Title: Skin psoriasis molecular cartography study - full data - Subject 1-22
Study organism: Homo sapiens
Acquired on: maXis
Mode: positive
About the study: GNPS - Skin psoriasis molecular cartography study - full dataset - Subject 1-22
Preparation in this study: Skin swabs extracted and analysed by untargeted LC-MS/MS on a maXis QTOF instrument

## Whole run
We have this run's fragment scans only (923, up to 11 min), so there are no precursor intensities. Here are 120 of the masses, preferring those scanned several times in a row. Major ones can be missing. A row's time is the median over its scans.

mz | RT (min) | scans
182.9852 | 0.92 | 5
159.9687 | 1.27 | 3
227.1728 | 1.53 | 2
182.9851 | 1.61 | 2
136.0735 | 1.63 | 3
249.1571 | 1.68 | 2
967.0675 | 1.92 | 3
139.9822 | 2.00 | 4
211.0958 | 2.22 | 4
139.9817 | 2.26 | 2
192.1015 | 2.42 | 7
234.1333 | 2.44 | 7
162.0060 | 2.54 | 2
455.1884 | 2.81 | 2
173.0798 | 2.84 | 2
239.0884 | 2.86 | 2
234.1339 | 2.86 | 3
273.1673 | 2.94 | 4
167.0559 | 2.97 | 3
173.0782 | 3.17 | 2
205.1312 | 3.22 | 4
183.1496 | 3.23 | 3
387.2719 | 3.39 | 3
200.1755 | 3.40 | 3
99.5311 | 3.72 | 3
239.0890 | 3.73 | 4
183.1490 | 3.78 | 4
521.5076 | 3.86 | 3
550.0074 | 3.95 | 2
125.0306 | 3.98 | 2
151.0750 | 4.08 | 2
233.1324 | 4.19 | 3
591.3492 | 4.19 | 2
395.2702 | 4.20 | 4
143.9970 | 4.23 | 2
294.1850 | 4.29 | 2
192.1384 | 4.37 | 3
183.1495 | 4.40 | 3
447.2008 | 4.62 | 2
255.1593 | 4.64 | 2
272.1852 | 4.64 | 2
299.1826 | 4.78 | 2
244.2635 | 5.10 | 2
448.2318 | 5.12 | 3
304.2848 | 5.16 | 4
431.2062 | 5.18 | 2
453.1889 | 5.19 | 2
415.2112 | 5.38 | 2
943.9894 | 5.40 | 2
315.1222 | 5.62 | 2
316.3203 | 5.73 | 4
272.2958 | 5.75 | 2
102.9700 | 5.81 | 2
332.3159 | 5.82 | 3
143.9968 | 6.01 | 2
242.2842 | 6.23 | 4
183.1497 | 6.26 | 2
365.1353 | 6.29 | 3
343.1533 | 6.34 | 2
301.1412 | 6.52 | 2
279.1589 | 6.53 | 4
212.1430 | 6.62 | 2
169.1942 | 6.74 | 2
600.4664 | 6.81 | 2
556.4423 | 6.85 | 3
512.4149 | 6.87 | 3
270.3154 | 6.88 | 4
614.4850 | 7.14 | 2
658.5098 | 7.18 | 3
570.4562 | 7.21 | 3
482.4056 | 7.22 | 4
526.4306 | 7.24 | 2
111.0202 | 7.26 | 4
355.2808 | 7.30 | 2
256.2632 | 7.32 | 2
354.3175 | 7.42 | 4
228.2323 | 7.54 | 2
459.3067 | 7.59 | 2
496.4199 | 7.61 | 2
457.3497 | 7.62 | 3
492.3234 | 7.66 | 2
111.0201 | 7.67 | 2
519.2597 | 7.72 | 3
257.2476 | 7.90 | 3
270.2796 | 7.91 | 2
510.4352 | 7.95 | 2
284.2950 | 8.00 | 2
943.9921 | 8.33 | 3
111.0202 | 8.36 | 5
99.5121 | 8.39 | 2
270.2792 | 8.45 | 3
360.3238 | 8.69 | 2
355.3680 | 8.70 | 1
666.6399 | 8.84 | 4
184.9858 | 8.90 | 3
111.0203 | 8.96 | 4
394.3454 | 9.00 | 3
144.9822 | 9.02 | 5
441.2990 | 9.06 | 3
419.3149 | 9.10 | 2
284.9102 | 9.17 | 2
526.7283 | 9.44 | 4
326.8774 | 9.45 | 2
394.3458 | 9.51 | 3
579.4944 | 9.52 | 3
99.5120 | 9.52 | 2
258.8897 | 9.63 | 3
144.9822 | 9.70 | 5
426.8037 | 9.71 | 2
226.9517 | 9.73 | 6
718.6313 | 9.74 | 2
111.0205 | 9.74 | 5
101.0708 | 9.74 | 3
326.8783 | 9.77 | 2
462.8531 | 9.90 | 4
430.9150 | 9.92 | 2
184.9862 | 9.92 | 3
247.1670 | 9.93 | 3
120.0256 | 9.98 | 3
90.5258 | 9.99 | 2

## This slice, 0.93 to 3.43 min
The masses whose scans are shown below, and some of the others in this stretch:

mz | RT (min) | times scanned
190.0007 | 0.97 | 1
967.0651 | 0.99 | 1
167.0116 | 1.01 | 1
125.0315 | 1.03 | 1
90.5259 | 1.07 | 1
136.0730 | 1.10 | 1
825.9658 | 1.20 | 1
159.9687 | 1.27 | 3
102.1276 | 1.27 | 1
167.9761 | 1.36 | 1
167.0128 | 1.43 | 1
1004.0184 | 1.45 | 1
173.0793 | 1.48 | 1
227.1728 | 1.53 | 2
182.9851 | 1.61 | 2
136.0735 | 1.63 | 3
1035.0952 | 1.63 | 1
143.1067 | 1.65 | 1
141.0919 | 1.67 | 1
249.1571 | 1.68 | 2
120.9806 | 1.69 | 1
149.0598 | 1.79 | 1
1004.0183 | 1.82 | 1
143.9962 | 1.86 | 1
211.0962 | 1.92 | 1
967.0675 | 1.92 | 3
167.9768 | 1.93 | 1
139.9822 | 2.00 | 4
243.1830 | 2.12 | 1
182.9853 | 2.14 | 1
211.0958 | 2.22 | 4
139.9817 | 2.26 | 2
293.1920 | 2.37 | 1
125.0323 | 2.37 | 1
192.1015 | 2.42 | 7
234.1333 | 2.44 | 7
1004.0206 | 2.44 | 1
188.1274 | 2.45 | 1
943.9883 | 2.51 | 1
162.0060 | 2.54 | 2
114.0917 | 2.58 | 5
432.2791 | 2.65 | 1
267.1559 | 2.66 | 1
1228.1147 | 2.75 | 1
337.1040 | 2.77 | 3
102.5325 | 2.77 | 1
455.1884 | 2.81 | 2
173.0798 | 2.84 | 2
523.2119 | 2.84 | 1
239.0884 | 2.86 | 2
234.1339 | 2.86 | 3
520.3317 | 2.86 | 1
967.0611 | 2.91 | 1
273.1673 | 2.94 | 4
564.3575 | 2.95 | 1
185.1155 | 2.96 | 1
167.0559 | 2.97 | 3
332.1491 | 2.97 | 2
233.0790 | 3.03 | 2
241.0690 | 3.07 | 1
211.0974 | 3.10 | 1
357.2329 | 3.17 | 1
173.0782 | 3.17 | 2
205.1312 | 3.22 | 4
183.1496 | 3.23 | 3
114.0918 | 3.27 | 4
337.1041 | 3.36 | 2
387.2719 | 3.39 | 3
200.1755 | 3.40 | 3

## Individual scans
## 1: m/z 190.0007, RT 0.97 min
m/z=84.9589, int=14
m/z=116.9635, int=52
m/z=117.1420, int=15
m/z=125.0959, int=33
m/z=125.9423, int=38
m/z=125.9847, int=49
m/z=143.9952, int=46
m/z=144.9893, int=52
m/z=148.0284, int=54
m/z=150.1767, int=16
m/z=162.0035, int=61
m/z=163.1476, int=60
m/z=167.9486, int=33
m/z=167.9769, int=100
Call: Mass differences fit CH2O2 to 143.9952, CH2O2 + H2O to 125.9847.

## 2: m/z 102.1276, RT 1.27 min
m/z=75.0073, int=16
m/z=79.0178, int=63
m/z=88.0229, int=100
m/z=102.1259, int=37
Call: Composition C6H16N+; not identified further. Much of the strong signal is not assigned to this ion.

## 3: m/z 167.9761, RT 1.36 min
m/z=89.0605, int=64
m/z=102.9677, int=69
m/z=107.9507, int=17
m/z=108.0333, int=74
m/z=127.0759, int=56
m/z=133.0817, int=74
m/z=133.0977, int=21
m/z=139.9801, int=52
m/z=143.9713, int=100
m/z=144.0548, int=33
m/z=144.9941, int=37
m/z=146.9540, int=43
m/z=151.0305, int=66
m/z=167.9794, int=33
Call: Mass differences fit CO to 139.9801.

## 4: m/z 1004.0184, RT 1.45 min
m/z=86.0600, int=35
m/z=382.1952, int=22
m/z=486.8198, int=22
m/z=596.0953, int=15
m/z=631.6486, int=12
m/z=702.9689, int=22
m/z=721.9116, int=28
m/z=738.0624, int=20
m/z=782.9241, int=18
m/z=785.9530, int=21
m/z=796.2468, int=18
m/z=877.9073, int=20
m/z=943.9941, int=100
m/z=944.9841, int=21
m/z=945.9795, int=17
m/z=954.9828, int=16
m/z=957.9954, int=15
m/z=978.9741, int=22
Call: Mass differences fit C2H4O2 to 943.9941.

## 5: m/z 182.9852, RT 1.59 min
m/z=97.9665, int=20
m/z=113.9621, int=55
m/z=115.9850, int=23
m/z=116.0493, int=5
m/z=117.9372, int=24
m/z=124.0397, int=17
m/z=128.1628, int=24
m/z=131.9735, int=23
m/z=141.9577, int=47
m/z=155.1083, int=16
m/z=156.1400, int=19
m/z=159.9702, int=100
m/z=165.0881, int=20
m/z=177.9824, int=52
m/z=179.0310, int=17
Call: Reads as inorganic or metal-containing ion.

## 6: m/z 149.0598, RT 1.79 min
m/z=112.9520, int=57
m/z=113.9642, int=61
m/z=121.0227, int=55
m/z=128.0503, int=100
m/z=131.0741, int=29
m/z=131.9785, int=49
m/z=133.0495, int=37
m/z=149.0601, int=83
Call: Ion formula probably C9H9O2+. Much of the strong signal is not assigned to this ion.

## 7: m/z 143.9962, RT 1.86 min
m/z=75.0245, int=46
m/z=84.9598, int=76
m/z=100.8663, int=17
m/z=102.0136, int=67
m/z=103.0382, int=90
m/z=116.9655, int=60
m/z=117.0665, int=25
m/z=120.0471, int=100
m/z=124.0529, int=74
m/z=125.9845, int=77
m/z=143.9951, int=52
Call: Mass differences fit H2O to 125.9845.

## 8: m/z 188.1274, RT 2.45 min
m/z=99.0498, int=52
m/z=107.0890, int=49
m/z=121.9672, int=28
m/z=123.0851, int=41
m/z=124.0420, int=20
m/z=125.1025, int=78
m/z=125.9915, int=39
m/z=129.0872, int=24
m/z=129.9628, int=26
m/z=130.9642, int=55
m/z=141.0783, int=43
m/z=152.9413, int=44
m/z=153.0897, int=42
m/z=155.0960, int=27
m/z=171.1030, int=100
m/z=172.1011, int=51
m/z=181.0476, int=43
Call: Composition C9H18NO3+; not identified further. Much of the strong signal is not assigned to this ion.

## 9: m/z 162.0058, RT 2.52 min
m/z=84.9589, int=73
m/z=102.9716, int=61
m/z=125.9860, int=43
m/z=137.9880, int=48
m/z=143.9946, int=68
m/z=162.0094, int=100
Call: Reads as inorganic or metal-containing ion.

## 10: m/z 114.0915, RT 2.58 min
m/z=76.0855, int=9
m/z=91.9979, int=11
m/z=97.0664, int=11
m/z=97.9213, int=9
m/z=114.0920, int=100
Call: Composition C6H12NO+; not identified further. A better scan would help confirm this.

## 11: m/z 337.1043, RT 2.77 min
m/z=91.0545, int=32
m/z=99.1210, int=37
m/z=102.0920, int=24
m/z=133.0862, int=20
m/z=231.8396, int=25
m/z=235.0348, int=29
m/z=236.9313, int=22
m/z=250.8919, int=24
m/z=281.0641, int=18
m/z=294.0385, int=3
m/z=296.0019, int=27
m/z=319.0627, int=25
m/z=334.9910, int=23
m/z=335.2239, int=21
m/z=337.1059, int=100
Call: Ion formula probably C18H18NaO5+. Another ion of the same compound would help confirm this. Much of the strong signal is not assigned to this ion.

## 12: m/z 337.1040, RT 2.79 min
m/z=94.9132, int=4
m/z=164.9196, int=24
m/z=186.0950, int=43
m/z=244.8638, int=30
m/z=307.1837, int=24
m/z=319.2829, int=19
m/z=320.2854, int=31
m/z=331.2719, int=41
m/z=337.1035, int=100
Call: Ion formula probably C18H18NaO5+. Another ion of the same compound would help confirm this. Much of the strong signal is not assigned to this ion.

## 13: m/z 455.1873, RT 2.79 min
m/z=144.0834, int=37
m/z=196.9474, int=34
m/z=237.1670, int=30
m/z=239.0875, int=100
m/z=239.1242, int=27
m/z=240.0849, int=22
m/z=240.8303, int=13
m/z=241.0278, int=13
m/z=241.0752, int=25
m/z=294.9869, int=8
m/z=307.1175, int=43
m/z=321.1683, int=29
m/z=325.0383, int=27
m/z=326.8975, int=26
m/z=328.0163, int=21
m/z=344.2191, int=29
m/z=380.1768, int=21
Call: Ion formula probably C20H32NaO10+. Another ion of the same compound would help confirm this.

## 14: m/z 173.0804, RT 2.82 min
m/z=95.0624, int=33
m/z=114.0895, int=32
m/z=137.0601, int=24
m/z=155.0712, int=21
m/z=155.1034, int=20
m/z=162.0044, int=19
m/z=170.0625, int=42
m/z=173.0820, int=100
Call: Ion formula probably C8H13O4+. A better scan would help confirm this.

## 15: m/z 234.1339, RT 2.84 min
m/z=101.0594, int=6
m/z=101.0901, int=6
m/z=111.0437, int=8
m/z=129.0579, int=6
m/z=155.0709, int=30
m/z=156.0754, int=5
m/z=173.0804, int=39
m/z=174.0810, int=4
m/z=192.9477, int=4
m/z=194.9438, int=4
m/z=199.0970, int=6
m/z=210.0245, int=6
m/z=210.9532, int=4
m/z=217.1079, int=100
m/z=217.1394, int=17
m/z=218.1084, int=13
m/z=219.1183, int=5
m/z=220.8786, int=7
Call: [M+NH4]+ of C10H16O5; best candidate, uncertain: Lactone G (AA-DEG), O=C1CCCCC(=O)OCCOCCO1. A better scan would help confirm this.
Assigned peaks:
  m/z 101.0594 C5H9O2+
  m/z 111.0437 C6H7O2+
  m/z 155.0709 C8H11O3+
  m/z 173.0804 C8H13O4+ (loss of C2H7NO)
  m/z 199.0970 C10H15O4+ (loss of H2O + NH3)
  m/z 217.1079 C10H17O5+ (loss of NH3)
Possible structures for C10H16O5 [M+NH4]+ (probability):
  Lactone G (AA-DEG), O=C1CCCCC(=O)OCCOCCO1 (0.60)
  6-(2-ethenoxyethoxy)-6-oxohexanoic acid, C=COCCOC(=O)CCCCC(=O)O (0.03)
  not listed (0.37)

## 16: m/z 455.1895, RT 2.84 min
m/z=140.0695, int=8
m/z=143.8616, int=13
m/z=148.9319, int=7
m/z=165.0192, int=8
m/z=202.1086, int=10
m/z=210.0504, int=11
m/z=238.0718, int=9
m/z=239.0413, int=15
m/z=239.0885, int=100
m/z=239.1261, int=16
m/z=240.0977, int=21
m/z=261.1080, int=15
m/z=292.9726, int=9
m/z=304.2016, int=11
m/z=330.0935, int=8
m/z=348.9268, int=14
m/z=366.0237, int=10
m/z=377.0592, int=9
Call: Appears at about the same time as scan 15, and the two masses fit one molecule, C10H16O5, as [M+NH4]+ there and [2M+Na]+ here. [2M+Na]+ of C10H16O5, probably Lactone G (AA-DEG), O=C1CCCCC(=O)OCCOCCO1. Another ion of the same compound would help confirm this.
Assigned peaks:
  m/z 165.0192 C8H5O4+
  m/z 239.0413 C7H11O9+
  m/z 239.0885 C10H16NaO5+
  m/z 261.1080 C13H18NaO4+

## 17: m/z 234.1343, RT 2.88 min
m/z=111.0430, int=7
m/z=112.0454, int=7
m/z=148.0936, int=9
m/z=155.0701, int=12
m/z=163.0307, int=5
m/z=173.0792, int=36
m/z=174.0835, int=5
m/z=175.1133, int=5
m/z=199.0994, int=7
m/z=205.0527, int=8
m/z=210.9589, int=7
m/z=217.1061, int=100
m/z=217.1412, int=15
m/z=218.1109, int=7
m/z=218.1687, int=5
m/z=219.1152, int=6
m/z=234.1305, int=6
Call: Appears at about the same time as scan 16, and together they fit one molecule, C10H16O5, as [2M+Na]+ there and [M+NH4]+ here. [M+NH4]+ of C10H16O5; best candidate, uncertain: Lactone G (AA-DEG), O=C1CCCCC(=O)OCCOCCO1. A better scan would help confirm this.
Assigned peaks:
  m/z 111.0430 C6H7O2+
  m/z 155.0701 C8H11O3+
  m/z 217.1061 C10H17O5+ (loss of NH3)
Possible structures for C10H16O5 [M+NH4]+ (probability):
  Lactone G (AA-DEG), O=C1CCCCC(=O)OCCOCCO1 (0.60)
  6-(2-ethenoxyethoxy)-6-oxohexanoic acid, C=COCCOC(=O)CCCCC(=O)O (0.03)
  not listed (0.37)

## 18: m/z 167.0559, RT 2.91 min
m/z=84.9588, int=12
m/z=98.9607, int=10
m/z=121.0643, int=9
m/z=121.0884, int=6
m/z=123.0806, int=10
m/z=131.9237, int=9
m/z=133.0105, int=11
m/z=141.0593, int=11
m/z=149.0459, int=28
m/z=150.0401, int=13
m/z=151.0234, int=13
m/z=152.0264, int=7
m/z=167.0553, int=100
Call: Ion formula probably C5H11O6+. A better scan would help confirm this.

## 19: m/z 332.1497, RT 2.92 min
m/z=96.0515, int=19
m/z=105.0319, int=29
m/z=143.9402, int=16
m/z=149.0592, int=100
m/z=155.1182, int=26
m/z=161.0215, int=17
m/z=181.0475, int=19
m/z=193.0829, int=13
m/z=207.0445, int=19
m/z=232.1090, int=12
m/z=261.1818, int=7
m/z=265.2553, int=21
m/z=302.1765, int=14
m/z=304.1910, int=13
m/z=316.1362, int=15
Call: Ion formula probably C18H22NO5+. Much of the strong signal is not assigned to this ion.

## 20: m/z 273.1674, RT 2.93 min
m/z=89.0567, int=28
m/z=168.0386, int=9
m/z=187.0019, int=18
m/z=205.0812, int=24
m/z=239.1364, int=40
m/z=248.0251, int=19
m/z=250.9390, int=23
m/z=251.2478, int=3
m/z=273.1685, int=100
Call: Composition C12H26NaO5+; not identified further. Another ion of the same compound would help confirm this.

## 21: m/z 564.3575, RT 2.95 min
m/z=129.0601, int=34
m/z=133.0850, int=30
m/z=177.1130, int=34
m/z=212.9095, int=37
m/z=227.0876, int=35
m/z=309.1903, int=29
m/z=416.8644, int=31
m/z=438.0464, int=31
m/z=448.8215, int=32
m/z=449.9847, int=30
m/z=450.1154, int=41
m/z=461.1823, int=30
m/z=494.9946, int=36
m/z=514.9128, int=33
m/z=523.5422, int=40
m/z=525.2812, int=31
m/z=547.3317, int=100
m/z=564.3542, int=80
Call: Ion formula probably C24H54NO13+. A better scan would help confirm this. Much of the strong signal is not assigned to this ion.

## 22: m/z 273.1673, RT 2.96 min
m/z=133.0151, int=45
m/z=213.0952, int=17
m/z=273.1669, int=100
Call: Composition C12H26NaO5+; not identified further. Another ion of the same compound would help confirm this.

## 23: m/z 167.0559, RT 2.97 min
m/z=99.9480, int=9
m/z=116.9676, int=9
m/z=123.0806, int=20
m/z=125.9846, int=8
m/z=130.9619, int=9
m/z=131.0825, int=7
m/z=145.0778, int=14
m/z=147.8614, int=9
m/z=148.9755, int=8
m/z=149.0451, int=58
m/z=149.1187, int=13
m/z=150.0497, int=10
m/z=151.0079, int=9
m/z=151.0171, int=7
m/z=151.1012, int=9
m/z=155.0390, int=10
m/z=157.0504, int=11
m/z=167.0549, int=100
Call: Ion formula probably C5H11O6+. A better scan would help confirm this.

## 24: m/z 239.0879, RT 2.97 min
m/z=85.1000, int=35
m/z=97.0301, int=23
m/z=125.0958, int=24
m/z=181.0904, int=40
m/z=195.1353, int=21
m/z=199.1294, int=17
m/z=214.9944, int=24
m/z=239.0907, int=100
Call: Appears at about the same time as scan 16, and together they fit one molecule, C10H16O5, as [2M+Na]+ there and [M+Na]+ here. That would make the ion C10H16NaO5+.

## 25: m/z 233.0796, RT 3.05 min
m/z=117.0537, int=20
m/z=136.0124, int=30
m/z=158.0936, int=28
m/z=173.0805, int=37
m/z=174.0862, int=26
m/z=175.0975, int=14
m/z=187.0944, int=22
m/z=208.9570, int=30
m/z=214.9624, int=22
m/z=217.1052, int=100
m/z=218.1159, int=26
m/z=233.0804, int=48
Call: Ion formula probably C11H14NaO4+. A better scan would help confirm this. Much of the strong signal is not assigned to this ion.

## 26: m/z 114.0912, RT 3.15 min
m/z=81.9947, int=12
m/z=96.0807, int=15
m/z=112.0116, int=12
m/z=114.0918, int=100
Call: C6H12NO+; most likely C6H11NO as [M+H]+. No structure assigned.

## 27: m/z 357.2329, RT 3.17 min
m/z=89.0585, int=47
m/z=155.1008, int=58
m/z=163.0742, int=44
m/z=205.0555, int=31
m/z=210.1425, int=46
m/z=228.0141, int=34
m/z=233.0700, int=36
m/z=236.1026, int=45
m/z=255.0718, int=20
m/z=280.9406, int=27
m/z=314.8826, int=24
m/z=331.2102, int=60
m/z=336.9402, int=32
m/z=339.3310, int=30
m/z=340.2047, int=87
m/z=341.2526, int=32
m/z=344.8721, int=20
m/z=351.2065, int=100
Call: Mass differences fit NH3 to 340.2047.

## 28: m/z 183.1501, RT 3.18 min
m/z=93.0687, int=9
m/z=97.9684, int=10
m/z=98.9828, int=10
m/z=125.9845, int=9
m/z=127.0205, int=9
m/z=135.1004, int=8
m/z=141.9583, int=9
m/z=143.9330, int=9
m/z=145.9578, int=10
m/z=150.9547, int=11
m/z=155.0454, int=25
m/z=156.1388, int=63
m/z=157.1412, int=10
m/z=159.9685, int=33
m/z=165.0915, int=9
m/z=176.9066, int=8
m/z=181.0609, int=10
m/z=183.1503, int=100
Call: Composition C10H19N2O+; not identified further. A better scan would help confirm this.

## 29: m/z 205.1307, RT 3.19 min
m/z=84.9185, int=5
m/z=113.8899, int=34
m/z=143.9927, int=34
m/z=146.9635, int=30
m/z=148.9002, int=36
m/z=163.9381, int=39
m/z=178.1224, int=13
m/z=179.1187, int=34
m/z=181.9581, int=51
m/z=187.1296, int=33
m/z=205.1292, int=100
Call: Composition C10H18N2NaO+; not identified further. Another ion of the same compound would help confirm this. Much of the strong signal is not assigned to this ion.

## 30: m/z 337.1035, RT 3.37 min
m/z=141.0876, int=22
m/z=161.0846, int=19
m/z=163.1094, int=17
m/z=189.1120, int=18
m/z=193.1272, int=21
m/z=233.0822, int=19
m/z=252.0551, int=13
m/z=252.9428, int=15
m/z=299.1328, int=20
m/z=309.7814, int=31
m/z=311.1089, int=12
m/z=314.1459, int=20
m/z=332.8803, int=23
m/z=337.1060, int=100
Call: Composition C18H18NaO5+; not identified further. Another ion of the same compound would help confirm this.

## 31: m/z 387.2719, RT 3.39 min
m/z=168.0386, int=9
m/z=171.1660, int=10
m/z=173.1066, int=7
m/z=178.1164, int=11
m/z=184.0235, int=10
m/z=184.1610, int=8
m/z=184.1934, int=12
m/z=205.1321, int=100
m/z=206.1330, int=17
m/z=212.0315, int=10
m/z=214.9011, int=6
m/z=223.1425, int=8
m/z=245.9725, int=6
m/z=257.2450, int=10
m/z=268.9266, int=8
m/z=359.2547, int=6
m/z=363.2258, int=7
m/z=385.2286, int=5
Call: Composition C20H36N4NaO2+; not identified further. A better scan would help confirm this.
Assigned peaks:
  m/z 173.1066 C11H13N2+

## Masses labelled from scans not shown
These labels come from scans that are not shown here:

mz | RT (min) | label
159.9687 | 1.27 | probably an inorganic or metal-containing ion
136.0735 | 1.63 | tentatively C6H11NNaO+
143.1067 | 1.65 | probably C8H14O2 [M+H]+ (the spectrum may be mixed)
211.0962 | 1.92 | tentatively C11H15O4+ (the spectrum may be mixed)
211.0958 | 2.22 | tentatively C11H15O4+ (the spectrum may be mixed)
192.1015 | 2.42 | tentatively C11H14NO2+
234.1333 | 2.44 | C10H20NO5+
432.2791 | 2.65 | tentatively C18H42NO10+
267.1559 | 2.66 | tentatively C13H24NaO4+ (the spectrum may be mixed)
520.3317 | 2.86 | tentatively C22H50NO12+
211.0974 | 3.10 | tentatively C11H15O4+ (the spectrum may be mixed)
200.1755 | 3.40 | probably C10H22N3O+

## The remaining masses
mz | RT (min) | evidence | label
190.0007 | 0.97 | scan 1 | unknown
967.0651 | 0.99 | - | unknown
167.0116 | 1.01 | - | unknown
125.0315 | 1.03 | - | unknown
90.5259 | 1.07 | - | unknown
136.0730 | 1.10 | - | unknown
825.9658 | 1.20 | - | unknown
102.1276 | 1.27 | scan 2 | probably C6H16N+ (the spectrum may be mixed)
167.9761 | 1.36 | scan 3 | unknown
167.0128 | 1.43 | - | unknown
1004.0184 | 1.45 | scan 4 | unknown
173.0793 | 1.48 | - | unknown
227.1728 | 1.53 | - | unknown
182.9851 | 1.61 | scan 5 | probably an inorganic or metal-containing ion
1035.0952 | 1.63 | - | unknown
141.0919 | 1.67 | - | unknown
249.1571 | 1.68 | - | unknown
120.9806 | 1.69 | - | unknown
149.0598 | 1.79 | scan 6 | tentatively C9H9O2+ (the spectrum may be mixed)
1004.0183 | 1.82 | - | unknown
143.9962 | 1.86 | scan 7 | unknown
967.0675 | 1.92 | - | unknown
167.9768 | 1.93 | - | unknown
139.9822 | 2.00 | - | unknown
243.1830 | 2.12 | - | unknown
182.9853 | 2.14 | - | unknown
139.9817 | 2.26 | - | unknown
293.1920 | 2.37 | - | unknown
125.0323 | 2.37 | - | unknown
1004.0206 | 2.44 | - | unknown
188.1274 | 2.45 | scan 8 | probably C9H18NO3+ (the spectrum may be mixed)
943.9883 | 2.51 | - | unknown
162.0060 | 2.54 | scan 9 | probably an inorganic or metal-containing ion
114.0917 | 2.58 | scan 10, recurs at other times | probably C6H12NO+ (perhaps background, or a peak's tail)
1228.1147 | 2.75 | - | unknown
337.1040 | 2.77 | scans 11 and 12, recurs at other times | tentatively C18H18NaO5+ (the spectrum may be mixed) (perhaps background, or a peak's tail)
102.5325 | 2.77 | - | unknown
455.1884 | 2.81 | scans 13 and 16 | likely Lactone G (AA-DEG), C10H16O5 [2M+Na]+, usually a lab contaminant
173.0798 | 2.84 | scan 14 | tentatively C8H13O4+
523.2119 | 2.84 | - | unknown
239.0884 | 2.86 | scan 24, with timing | probably [M+Na]+ of the molecule that gives 455.1884 (likely Lactone G (AA-DEG)), usually a lab contaminant
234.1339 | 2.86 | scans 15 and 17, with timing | probably [M+NH4]+ of the molecule that gives 455.1884 (likely Lactone G (AA-DEG)), usually a lab contaminant
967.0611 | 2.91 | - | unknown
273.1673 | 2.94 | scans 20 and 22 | probably C12H26NaO5+
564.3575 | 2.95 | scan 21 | tentatively C24H54NO13+ (the spectrum may be mixed)
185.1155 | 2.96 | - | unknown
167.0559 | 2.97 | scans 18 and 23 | tentatively C5H11O6+
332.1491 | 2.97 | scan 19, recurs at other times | tentatively C18H22NO5+ (the spectrum may be mixed) (perhaps background, or a peak's tail)
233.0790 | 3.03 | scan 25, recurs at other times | tentatively C11H14NaO4+ (the spectrum may be mixed) (perhaps background, or a peak's tail)
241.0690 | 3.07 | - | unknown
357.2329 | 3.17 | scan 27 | unknown
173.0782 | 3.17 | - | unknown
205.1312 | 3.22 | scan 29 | probably C10H18N2NaO+ (the spectrum may be mixed)
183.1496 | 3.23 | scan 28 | probably C10H19N2O+
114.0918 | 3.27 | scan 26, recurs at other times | probably C6H11NO [M+H]+ (perhaps background, or a peak's tail)
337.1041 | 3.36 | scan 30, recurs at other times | probably C18H18NaO5+ (perhaps background, or a peak's tail)
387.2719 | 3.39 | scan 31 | probably C20H36N4NaO2+

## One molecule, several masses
- At 2.81 min, 3 masses probably come from one molecule, likely Lactone G (AA-DEG) (C10H16O5), usually a lab contaminant: 455.1884 [2M+Na]+, 239.0884 [M+Na]+ and 234.1339 [M+NH4]+.